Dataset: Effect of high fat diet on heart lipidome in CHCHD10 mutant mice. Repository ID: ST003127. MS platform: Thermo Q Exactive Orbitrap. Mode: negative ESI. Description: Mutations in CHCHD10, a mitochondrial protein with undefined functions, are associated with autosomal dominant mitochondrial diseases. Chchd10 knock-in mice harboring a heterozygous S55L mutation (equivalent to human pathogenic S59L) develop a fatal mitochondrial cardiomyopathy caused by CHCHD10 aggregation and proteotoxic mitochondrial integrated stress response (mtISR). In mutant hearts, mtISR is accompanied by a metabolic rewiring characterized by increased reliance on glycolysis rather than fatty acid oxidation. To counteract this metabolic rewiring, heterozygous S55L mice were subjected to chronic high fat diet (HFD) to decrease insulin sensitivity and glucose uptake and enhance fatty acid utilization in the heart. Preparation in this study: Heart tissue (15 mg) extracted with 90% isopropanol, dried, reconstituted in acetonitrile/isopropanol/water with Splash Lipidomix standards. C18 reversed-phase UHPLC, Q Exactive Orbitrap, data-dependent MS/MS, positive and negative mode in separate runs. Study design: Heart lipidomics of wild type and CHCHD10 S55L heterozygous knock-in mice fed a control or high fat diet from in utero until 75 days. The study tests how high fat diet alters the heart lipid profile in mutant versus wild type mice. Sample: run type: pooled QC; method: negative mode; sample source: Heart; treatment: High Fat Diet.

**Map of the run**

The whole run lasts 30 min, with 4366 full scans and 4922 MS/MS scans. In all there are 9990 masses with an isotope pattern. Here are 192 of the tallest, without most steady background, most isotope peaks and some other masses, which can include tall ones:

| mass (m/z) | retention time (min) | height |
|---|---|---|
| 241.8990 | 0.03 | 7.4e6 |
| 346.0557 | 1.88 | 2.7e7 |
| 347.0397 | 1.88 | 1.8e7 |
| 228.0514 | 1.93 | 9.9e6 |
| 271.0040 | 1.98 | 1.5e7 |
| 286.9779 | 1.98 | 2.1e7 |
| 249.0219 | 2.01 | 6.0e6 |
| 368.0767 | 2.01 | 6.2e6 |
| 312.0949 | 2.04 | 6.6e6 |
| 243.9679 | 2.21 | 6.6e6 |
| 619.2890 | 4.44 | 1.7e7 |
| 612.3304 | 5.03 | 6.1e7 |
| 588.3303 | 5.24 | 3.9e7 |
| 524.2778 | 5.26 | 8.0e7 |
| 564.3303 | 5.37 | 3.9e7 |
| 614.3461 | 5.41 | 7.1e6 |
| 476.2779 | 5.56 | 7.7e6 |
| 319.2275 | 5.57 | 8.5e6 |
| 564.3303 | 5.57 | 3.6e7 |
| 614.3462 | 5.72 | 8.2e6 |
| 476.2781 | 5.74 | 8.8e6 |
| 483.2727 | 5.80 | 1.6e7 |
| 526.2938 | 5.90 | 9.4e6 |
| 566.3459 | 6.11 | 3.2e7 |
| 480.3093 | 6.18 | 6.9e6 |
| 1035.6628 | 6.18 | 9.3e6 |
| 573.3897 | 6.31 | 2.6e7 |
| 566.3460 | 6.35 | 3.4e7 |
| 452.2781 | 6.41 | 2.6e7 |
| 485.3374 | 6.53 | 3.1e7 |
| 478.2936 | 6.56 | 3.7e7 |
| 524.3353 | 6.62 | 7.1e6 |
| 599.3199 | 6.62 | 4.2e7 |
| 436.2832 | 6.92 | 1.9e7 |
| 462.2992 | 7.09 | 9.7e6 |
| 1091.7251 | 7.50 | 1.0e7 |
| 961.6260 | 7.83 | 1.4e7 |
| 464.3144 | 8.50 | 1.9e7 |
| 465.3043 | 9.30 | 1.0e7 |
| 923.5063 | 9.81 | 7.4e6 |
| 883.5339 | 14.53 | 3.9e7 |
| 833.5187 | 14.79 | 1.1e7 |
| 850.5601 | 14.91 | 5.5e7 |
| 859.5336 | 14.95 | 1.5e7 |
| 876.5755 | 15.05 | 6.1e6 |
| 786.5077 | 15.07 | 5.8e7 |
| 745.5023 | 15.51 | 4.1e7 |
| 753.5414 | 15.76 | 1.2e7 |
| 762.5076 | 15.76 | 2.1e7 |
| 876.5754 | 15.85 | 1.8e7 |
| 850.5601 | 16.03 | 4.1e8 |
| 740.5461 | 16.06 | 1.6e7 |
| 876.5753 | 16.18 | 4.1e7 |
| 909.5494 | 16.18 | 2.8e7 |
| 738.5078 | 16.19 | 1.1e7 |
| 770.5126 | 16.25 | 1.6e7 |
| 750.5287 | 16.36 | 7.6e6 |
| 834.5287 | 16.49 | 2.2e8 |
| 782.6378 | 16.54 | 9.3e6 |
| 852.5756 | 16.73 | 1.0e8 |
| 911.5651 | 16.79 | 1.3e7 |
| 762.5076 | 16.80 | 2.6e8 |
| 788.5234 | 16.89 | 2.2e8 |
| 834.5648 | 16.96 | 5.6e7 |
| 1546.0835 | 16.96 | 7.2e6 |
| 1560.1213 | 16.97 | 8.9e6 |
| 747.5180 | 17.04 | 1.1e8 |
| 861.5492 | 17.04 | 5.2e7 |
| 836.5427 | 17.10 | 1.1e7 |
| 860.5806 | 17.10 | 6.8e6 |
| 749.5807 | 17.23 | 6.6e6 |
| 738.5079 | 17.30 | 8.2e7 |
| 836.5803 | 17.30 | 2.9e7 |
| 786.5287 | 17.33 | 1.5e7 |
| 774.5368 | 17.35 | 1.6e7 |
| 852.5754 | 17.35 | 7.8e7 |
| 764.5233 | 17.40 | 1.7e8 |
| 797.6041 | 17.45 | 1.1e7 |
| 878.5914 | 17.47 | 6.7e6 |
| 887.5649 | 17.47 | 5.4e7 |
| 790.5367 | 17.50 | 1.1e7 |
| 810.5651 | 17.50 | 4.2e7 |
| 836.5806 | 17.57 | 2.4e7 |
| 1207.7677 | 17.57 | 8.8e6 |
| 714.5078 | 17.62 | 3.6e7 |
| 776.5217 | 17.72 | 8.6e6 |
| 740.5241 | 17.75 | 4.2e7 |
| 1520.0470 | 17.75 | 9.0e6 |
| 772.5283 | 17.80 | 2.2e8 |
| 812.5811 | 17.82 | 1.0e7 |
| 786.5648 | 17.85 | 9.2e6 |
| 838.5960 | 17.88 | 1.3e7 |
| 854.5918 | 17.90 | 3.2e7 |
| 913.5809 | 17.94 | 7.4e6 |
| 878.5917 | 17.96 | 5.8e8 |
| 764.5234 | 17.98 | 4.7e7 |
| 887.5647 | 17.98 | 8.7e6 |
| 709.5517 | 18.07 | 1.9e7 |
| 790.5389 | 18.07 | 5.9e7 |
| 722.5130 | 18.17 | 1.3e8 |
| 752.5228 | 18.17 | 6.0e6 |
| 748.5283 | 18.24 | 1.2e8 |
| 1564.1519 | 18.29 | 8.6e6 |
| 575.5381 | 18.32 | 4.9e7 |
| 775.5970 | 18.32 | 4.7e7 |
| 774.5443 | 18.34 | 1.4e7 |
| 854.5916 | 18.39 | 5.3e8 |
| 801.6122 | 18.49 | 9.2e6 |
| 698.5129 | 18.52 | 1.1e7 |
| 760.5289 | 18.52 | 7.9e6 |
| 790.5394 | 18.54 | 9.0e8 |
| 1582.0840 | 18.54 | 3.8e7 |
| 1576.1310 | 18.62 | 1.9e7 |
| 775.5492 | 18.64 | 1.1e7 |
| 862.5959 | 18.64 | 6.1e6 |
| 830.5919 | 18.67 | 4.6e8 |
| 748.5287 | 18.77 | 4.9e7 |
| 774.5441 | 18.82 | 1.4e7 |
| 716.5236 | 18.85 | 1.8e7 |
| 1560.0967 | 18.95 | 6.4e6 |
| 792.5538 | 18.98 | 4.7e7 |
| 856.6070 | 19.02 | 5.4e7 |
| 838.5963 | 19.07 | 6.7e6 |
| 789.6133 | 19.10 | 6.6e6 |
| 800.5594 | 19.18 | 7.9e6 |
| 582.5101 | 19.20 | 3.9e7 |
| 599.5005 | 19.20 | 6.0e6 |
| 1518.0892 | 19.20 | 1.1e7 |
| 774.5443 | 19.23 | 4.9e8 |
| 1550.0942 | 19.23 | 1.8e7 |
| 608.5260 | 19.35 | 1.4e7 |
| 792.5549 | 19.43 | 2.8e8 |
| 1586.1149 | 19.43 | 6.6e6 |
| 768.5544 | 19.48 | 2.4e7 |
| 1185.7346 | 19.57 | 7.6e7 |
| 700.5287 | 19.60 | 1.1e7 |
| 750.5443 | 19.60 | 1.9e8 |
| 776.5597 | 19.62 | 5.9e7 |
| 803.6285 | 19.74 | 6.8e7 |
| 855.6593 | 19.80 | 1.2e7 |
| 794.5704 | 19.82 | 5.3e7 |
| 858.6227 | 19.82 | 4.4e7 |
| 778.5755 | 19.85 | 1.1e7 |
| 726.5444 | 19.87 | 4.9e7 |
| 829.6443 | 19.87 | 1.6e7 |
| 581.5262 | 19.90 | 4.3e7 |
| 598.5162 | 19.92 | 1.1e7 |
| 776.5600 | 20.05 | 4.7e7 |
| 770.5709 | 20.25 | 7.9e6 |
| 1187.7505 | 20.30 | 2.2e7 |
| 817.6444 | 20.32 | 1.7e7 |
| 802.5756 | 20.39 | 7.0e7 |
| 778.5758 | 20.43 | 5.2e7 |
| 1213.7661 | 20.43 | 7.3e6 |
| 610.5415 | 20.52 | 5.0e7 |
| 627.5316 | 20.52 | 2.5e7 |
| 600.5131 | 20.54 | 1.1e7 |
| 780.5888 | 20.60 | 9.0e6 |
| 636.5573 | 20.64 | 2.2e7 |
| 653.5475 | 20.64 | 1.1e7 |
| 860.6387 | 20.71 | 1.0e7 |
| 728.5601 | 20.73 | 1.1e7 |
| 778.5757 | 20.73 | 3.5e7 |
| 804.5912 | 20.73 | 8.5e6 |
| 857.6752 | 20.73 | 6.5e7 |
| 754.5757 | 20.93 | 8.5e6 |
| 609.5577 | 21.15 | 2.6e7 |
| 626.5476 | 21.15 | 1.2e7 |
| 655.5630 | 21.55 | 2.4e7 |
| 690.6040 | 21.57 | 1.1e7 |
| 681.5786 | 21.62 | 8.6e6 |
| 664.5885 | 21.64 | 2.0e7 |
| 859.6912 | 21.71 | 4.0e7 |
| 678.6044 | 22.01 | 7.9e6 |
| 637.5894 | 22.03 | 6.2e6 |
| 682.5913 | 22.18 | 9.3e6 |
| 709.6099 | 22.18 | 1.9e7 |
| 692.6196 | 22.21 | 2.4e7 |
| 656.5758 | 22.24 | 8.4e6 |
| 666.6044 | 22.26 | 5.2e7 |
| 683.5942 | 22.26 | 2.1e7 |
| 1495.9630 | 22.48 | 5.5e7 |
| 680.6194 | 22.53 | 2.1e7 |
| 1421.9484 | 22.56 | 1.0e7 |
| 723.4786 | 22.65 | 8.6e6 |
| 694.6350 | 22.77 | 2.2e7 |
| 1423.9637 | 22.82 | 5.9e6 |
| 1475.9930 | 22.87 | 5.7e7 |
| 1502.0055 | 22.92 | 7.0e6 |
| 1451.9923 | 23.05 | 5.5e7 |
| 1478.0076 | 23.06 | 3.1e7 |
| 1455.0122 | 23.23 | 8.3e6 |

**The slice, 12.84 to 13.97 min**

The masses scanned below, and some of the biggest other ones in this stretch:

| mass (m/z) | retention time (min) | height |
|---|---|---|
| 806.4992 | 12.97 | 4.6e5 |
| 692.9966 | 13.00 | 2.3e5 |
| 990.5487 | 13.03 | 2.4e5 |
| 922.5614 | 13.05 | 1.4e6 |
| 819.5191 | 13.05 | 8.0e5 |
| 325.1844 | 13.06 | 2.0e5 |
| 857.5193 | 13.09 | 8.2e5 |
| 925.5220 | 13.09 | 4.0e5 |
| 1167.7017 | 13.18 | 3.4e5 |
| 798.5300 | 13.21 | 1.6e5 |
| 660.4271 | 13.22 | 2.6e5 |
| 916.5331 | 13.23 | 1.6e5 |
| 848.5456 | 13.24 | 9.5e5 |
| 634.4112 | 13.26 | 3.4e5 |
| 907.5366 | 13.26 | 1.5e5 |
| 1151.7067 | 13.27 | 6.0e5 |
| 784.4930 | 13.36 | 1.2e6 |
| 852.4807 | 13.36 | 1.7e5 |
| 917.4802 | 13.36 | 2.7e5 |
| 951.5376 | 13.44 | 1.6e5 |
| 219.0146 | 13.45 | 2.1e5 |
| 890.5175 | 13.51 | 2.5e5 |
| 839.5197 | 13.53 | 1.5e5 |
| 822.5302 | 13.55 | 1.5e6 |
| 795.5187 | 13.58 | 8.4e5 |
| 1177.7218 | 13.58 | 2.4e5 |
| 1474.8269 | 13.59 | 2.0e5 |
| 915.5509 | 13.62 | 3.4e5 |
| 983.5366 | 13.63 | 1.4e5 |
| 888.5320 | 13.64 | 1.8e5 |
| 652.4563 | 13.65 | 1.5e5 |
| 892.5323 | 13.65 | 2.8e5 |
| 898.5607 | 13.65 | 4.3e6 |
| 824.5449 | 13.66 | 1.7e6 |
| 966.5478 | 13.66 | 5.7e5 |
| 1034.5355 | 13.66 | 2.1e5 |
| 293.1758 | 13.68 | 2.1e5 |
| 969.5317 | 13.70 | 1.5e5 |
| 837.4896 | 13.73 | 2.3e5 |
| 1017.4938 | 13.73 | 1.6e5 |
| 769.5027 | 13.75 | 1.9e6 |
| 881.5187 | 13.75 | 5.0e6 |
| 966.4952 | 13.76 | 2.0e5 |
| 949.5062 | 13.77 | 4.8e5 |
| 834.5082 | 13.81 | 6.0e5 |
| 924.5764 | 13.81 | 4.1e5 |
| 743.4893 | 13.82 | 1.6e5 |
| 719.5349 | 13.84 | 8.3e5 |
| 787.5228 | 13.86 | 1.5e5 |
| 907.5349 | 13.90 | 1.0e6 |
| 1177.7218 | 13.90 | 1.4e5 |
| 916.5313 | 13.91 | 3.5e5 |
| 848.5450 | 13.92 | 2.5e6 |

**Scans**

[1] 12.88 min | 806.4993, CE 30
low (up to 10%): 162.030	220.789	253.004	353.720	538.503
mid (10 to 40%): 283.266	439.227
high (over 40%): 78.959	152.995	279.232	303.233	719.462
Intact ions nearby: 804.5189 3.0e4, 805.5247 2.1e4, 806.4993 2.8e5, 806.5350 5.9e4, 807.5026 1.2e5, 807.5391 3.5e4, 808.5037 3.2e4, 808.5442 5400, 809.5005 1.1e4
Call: Fragments are those of a phosphatidylserine. Mass fits PS 18:2_20:4, C44H74NO10P, as [M-H]-.
Assigned peaks:
78.959 O3P-
152.995 C3H6O5P-
279.232 C18H31O2-
303.233 C20H31O2-
439.227 C30H31O3-

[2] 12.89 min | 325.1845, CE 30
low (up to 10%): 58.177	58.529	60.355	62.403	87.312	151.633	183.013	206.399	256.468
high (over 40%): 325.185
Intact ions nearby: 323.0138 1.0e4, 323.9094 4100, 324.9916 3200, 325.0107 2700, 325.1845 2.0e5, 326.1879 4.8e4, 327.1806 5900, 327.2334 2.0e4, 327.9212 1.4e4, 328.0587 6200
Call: Ion formula probably C18H29O3S-. This scan alone may not settle the call.

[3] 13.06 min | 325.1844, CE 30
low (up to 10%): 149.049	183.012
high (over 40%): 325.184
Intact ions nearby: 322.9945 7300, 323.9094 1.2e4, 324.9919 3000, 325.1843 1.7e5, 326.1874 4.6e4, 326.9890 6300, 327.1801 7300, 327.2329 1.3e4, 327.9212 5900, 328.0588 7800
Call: Ion C18H29O3S-, likely [M-H]- of C18H30O3S; structure open. Confidence 0.80. Class: Benzene and substituted derivatives. This scan alone may not settle the call.
Assigned peaks:
183.012 C8H7O3S-
325.184 precursor

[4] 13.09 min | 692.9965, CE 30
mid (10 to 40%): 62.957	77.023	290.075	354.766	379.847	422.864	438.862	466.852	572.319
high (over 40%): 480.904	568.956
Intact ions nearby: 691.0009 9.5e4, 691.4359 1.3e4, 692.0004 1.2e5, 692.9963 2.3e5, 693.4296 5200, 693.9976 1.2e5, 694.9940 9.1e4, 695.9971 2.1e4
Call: Reads as inorganic or metal-containing ion. Confidence 0.80.

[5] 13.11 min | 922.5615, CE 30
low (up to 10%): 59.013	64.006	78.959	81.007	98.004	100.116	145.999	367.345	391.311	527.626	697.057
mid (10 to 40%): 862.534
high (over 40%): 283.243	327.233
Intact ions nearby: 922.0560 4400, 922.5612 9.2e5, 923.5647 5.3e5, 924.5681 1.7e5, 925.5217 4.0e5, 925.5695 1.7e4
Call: Level 3: PC 22:6_22:6 | C52H80NO8P | [M+HCOO]-.
Assigned peaks:
59.013 C2H3O2-
78.959 O3P-
283.243 C21H31-
327.233 C22H31O2-

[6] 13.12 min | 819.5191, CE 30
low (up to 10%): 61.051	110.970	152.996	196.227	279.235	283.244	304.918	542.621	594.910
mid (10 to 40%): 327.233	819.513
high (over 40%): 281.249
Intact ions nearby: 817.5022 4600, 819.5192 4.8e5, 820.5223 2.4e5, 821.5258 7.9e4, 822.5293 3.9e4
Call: [M-H]- of PG 18:1_22:6, C46H77O10P (rule-based lipid annotation).
Assigned peaks:
152.996 C3H6O5P-
281.249 C18H33O2-
327.233 C22H31O2-
819.513 precursor

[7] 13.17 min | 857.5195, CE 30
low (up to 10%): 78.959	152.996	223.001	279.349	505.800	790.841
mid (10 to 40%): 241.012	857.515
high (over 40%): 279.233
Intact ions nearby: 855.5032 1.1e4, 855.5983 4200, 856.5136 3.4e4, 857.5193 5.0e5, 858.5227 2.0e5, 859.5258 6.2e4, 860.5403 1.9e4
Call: Fragments are those of a phosphatidylinositol. Mass fits PI 18:2_18:2, C45H79O13P, as [M-H]-.
Assigned peaks:
78.959 O3P-
152.996 C3H6O5P-
223.001 C6H8O7P-
241.012 C6H10O8P-
279.233 C18H31O2-
857.515 precursor

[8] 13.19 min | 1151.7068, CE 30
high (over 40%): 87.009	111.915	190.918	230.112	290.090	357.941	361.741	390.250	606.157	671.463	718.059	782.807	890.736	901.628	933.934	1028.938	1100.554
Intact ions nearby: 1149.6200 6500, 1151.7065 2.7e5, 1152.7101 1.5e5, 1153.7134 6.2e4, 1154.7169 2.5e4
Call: Ion formula probably C57H103N2O21-. This scan alone may not settle the call.

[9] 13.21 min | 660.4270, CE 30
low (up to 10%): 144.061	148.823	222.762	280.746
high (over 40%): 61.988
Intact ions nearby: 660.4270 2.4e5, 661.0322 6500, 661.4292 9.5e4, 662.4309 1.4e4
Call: Formula candidates: C41H58NO6- 0.64. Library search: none.

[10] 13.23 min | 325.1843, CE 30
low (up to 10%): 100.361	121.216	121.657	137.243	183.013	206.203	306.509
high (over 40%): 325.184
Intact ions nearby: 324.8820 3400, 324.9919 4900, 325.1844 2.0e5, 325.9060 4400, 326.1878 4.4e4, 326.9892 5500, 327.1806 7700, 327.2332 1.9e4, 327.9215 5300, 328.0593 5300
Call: Ion C18H29O3S-, likely [M-H]- of C18H30O3S; structure open. This scan alone may not settle the call. Confidence 0.74.
Structure candidates for C18H30O3S [M-H]-, most likely first:
Dodecylbenzenesulfonic acid, CCCCCCCCCCCCc1ccc(S(=O)(=O)O)cc1: 0.28
4-dodecan-3-ylbenzenesulfonic acid, CCCCCCCCCC(CC)c1ccc(S(=O)(=O)O)cc1: 0.08
2-dodecylbenzenesulfonic acid, CCCCCCCCCCCCc1ccccc1S(=O)(=O)O: 0.05
other: 0.59
Assigned peaks:
183.013 C8H7O3S-
325.184 precursor

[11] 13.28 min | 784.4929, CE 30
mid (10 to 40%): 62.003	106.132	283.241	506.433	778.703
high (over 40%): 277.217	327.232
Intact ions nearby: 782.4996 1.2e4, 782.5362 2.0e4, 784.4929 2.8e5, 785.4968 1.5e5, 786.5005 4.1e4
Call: Ion C45H71NO8P-, likely [M-H]- of C45H72NO8P; structure open. Confidence 0.93.
Assigned peaks:
62.003 C4N-
277.217 C18H29O2-
327.232 C22H31O2-
506.433 C28H61NO4P-

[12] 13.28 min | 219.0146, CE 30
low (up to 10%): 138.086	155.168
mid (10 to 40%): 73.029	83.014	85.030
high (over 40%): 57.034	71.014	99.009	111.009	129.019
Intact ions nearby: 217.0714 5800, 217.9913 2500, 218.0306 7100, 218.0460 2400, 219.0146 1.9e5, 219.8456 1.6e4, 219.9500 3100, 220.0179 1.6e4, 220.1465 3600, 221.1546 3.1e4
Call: Ion formula C7H7O8-; adduct and structure open. Confidence 0.99.
Assigned peaks:
57.034 C3H5O-
71.014 C3H3O2-
73.029 C3H5O2-
83.014 C4H3O2-
85.030 C4H5O2-
99.009 C4H3O3-
111.009 C5H3O3-
129.019 C5H5O4-

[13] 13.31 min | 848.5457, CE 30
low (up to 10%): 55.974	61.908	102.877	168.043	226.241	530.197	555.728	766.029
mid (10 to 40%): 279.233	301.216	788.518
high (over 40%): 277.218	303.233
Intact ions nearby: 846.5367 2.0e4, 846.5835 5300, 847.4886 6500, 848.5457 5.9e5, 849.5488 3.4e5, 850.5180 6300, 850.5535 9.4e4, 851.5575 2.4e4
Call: Ion C47H79NO10P-, likely [M+HCOO]- of C46H78NO8P; structure open. Confidence 0.95.
Assigned peaks:
168.043 C4H11NO4P-
277.218 C18H29O2-
279.233 C18H31O2-
301.216 C20H29O2-
303.233 C20H31O2-

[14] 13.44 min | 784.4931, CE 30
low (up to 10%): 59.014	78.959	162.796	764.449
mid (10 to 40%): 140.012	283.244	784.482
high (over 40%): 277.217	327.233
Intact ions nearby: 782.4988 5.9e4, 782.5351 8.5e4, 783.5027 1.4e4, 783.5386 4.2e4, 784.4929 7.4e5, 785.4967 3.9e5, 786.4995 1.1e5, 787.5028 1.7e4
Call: [M-H]- of PE 18:3_22:6, C45H72NO8P (rule-based lipid annotation).
Assigned peaks:
59.014 C2H3O2-
78.959 O3P-
140.012 C2H7NO4P-
277.217 C18H29O2-
283.244 C21H31-
327.233 C22H31O2-

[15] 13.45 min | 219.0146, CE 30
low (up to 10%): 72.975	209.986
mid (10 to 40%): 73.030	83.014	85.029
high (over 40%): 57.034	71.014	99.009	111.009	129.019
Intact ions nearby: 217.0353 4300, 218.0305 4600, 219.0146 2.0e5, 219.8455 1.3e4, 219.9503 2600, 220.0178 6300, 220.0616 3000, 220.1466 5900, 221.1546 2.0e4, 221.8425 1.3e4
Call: Ion formula C7H7O8-; adduct and structure open. Confidence 0.99.
Assigned peaks:
57.034 C3H5O-
71.014 C3H3O2-
73.030 C3H5O2-
83.014 C4H3O2-
85.029 C4H5O2-
99.009 C4H3O3-
111.009 C5H3O3-
129.019 C5H5O4-

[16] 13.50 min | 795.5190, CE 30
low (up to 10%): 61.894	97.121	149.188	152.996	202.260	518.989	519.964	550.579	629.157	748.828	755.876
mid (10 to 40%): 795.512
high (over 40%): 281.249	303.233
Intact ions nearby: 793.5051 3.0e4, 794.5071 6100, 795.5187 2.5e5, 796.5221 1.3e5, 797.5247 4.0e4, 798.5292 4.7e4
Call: [M-H]- of PG 18:1_20:4, C44H77O10P (rule-based lipid annotation).
Assigned peaks:
152.996 C3H6O5P-
281.249 C18H33O2-
303.233 C20H31O2-
795.512 precursor

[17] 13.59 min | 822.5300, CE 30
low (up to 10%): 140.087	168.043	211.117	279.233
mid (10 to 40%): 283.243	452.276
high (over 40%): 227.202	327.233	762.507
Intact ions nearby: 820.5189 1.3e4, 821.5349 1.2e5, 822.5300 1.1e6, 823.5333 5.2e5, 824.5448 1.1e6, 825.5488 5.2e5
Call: [M+HCOO]- of PC 14:0_22:6, C44H76NO8P (rule-based lipid annotation).
Assigned peaks:
168.043 C4H11NO4P-
227.202 C14H27O2-
279.233 C18H31O2-
283.243 C21H31-
327.233 C22H31O2-
762.507 C43H73NO8P-

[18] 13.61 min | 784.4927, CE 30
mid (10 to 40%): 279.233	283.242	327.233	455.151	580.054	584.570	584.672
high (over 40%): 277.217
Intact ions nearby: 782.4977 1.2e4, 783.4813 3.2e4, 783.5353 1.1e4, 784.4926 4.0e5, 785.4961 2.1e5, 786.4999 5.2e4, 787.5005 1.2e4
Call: Ion C45H71NO8P-, likely [M-H]- of C45H72NO8P; structure open. Confidence 0.95.
Assigned peaks:
277.217 C18H29O2-
279.233 C18H31O2-
283.242 C21H31-
327.233 C22H31O2-
455.151 C24H26NO6P-•

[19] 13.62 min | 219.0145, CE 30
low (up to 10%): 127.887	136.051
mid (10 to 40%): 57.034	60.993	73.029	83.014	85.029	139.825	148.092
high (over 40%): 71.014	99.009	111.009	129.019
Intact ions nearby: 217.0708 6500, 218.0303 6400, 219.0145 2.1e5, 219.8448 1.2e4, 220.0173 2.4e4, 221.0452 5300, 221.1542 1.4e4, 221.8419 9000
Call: Ion formula C7H7O8-; adduct and structure open. Confidence 0.99.
Assigned peaks:
57.034 C3H5O-
60.993 CHO3-
71.014 C3H3O2-
73.029 C3H5O2-
83.014 C4H3O2-
85.029 C4H5O2-
99.009 C4H3O3-
111.009 C5H3O3-
129.019 C5H5O4-

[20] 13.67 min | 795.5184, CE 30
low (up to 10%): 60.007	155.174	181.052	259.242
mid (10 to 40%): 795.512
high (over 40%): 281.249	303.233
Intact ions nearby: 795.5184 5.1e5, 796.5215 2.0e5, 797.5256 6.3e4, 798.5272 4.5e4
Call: Ion formula probably C44H76O10P-.
Assigned peaks:
281.249 C18H33O2-
303.233 C20H31O2-
795.512 precursor

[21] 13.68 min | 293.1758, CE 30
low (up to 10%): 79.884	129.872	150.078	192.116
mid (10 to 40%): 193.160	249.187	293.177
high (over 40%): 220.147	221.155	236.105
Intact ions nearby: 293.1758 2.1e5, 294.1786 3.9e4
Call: Ion formula C17H25O4-; adduct and structure open. Confidence 1.00. Class: Prenol lipids.
Assigned peaks:
193.160 C13H21O-
220.147 C14H20O2-•
221.155 C14H21O2-
236.105 C13H16O4-•
249.187 C16H25O2-
293.177 precursor

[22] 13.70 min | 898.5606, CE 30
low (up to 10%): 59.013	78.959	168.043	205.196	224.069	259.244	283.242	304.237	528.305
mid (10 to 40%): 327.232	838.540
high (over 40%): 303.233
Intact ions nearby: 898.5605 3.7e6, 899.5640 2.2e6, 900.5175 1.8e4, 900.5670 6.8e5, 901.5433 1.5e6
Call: The fragments point to phosphatidylcholine: PC 20:4_22:6, C50H80NO8P, [M+HCOO]-.
Assigned peaks:
78.959 O3P-
168.043 C4H11NO4P-
224.069 C7H15NO5P-
259.244 C19H31-
283.242 C21H31-
303.233 C20H31O2-
327.232 C22H31O2-
838.540 C49H77NO8P-

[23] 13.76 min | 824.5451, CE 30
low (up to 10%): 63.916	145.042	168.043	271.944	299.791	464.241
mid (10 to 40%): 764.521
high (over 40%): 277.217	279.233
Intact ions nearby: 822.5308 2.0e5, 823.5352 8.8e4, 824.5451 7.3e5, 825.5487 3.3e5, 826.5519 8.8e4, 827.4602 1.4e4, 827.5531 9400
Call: phosphatidylcholine; PC 18:2_18:3; C44H78NO8P; [M+HCOO]-.
Assigned peaks:
168.043 C4H11NO4P-
277.217 C18H29O2-
279.233 C18H31O2-

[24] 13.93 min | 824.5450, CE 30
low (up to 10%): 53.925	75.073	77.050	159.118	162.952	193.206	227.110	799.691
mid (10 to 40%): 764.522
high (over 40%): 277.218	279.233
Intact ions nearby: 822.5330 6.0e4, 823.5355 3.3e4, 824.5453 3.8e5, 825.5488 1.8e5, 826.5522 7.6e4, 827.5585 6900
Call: The fragments point to phosphatidylcholine: PC 18:2_18:3, C44H78NO8P, [M+HCOO]-.
Assigned peaks:
159.118 C12H15-
277.218 C18H29O2-
279.233 C18H31O2-
764.522 C43H75NO8P-

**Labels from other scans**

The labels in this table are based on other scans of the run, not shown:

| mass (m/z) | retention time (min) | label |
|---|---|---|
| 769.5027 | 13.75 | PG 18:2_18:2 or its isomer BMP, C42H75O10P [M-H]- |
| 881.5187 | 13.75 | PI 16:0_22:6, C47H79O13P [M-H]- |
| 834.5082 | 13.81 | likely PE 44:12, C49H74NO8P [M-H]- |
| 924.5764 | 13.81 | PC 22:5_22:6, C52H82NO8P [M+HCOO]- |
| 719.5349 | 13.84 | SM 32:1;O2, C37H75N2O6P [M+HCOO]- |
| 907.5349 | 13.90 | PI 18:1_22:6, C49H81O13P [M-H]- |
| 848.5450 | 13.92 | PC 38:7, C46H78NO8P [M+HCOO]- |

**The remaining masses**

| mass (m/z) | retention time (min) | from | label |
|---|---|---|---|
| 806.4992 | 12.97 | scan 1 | PS 18:2_20:4, C44H74NO10P [M-H]- |
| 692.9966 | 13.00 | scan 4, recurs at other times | probably an inorganic or metal-containing ion (perhaps background, or a peak's tail) |
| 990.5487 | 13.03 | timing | probably [M+HCOO+HCOONa]- of the molecule that gives 922.5614 (PC 22:6_22:6) |
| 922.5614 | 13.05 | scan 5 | PC 22:6_22:6, C52H80NO8P [M+HCOO]- |
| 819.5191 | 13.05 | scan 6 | PG 18:1_22:6 or its isomer BMP, C46H77O10P [M-H]- |
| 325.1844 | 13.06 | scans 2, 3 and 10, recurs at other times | probably C18H30O3S [M-H]- (perhaps background, or a peak's tail) |
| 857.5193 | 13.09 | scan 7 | PI 18:2_18:2, C45H79O13P [M-H]- |
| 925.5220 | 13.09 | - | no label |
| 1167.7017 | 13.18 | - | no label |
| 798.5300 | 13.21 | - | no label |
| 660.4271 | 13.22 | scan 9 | no label |
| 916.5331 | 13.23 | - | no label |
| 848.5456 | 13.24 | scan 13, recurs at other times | probably C46H78NO8P [M+HCOO]- (perhaps background, or a peak's tail) |
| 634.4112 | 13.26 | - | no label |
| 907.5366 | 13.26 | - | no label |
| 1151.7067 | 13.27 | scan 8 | tentatively C57H103N2O21- |
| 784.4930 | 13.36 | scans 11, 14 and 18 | PE 18:3_22:6, C45H72NO8P [M-H]- |
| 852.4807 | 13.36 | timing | probably [M-H+HCOONa]- of the molecule that gives 784.4930 (PE 18:3_22:6) |
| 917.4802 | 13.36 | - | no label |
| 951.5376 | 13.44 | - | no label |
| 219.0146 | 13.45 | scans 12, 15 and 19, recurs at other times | C7H7O8- (perhaps background, or a peak's tail) |
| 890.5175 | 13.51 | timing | probably [M+HCOO+HCOONa]- of the molecule that gives 822.5302 (PC 14:0_22:6) |
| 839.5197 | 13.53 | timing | probably [M+NO3]- of the molecule that gives 822.5302 (PC 14:0_22:6) |
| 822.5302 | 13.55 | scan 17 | PC 14:0_22:6, C44H76NO8P [M+HCOO]- |
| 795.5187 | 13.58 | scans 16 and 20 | PG 18:1_20:4 or its isomer BMP, C44H77O10P [M-H]- |
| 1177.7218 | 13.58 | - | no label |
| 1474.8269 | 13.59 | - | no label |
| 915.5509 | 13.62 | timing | probably [M+NO3]- of the molecule that gives 898.5607 (PC 20:4_22:6) |
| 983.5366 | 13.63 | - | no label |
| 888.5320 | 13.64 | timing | probably [M+Cl]- of the molecule that gives 898.5607 (PC 20:4_22:6) |
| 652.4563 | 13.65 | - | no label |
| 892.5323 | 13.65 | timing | probably [M+HCOO+HCOONa]- of the molecule that gives 824.5449 (PC 18:2_18:3) |
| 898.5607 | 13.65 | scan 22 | PC 20:4_22:6, C50H80NO8P [M+HCOO]- |
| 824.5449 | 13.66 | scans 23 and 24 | PC 18:2_18:3, C44H78NO8P [M+HCOO]- |
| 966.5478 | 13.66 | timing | probably [M+HCOO+HCOONa]- of the molecule that gives 898.5607 (PC 20:4_22:6) |
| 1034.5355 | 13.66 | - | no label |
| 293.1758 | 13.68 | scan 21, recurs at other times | C17H25O4- (perhaps background, or a peak's tail) |
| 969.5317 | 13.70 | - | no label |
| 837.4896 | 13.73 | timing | probably [M-H+HCOONa]- of the molecule that gives 769.5027 (PG 18:2_18:2 or its isomer BMP) |
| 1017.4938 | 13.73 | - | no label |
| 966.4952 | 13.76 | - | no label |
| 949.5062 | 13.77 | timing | probably [M-H+HCOONa]- of the molecule that gives 881.5187 (PI 16:0_22:6) |
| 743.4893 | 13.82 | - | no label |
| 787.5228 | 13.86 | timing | probably [M+HCOO+HCOONa]- of the molecule that gives 719.5349 (SM 32:1;O2) |
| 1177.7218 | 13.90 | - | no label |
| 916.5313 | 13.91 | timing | probably [M+HCOO+HCOONa]- of the molecule that gives 848.5450 (PC 38:7) |

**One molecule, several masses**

- At 13.05 min, 2 masses probably come from one molecule, PC 22:6_22:6 (C52H80NO8P): 922.5614 [M+HCOO]- and 990.5487 [M+HCOO+HCOONa]-.
- At 13.36 min, 2 masses probably come from one molecule, PE 18:3_22:6 (C45H72NO8P): 784.4930 [M-H]- and 852.4807 [M-H+HCOONa]-.
- At 13.55 min, 3 masses probably come from one molecule, PC 14:0_22:6 (C44H76NO8P): 822.5302 [M+HCOO]-, 839.5197 [M+NO3]- and 890.5175 [M+HCOO+HCOONa]-.
- At 13.65 min, 4 masses probably come from one molecule, PC 20:4_22:6 (C50H80NO8P): 898.5607 [M+HCOO]-, 888.5320 [M+Cl]-, 915.5509 [M+NO3]- and 966.5478 [M+HCOO+HCOONa]-.
- At 13.66 min, 2 masses probably come from one molecule, PC 18:2_18:3 (C44H78NO8P): 824.5449 [M+HCOO]- and 892.5323 [M+HCOO+HCOONa]-.
- At 13.75 min, 2 masses probably come from one molecule, PI 16:0_22:6 (C47H79O13P): 881.5187 [M-H]- and 949.5062 [M-H+HCOONa]-.
- At 13.75 min, 2 masses probably come from one molecule, PG 18:2_18:2 or its isomer BMP (C42H75O10P): 769.5027 [M-H]- and 837.4896 [M-H+HCOONa]-.
- At 13.84 min, 2 masses probably come from one molecule, SM 32:1;O2 (C37H75N2O6P): 719.5349 [M+HCOO]- and 787.5228 [M+HCOO+HCOONa]-.
- At 13.92 min, 2 masses probably come from one molecule, PC 38:7 (C46H78NO8P): 848.5450 [M+HCOO]- and 916.5313 [M+HCOO+HCOONa]-.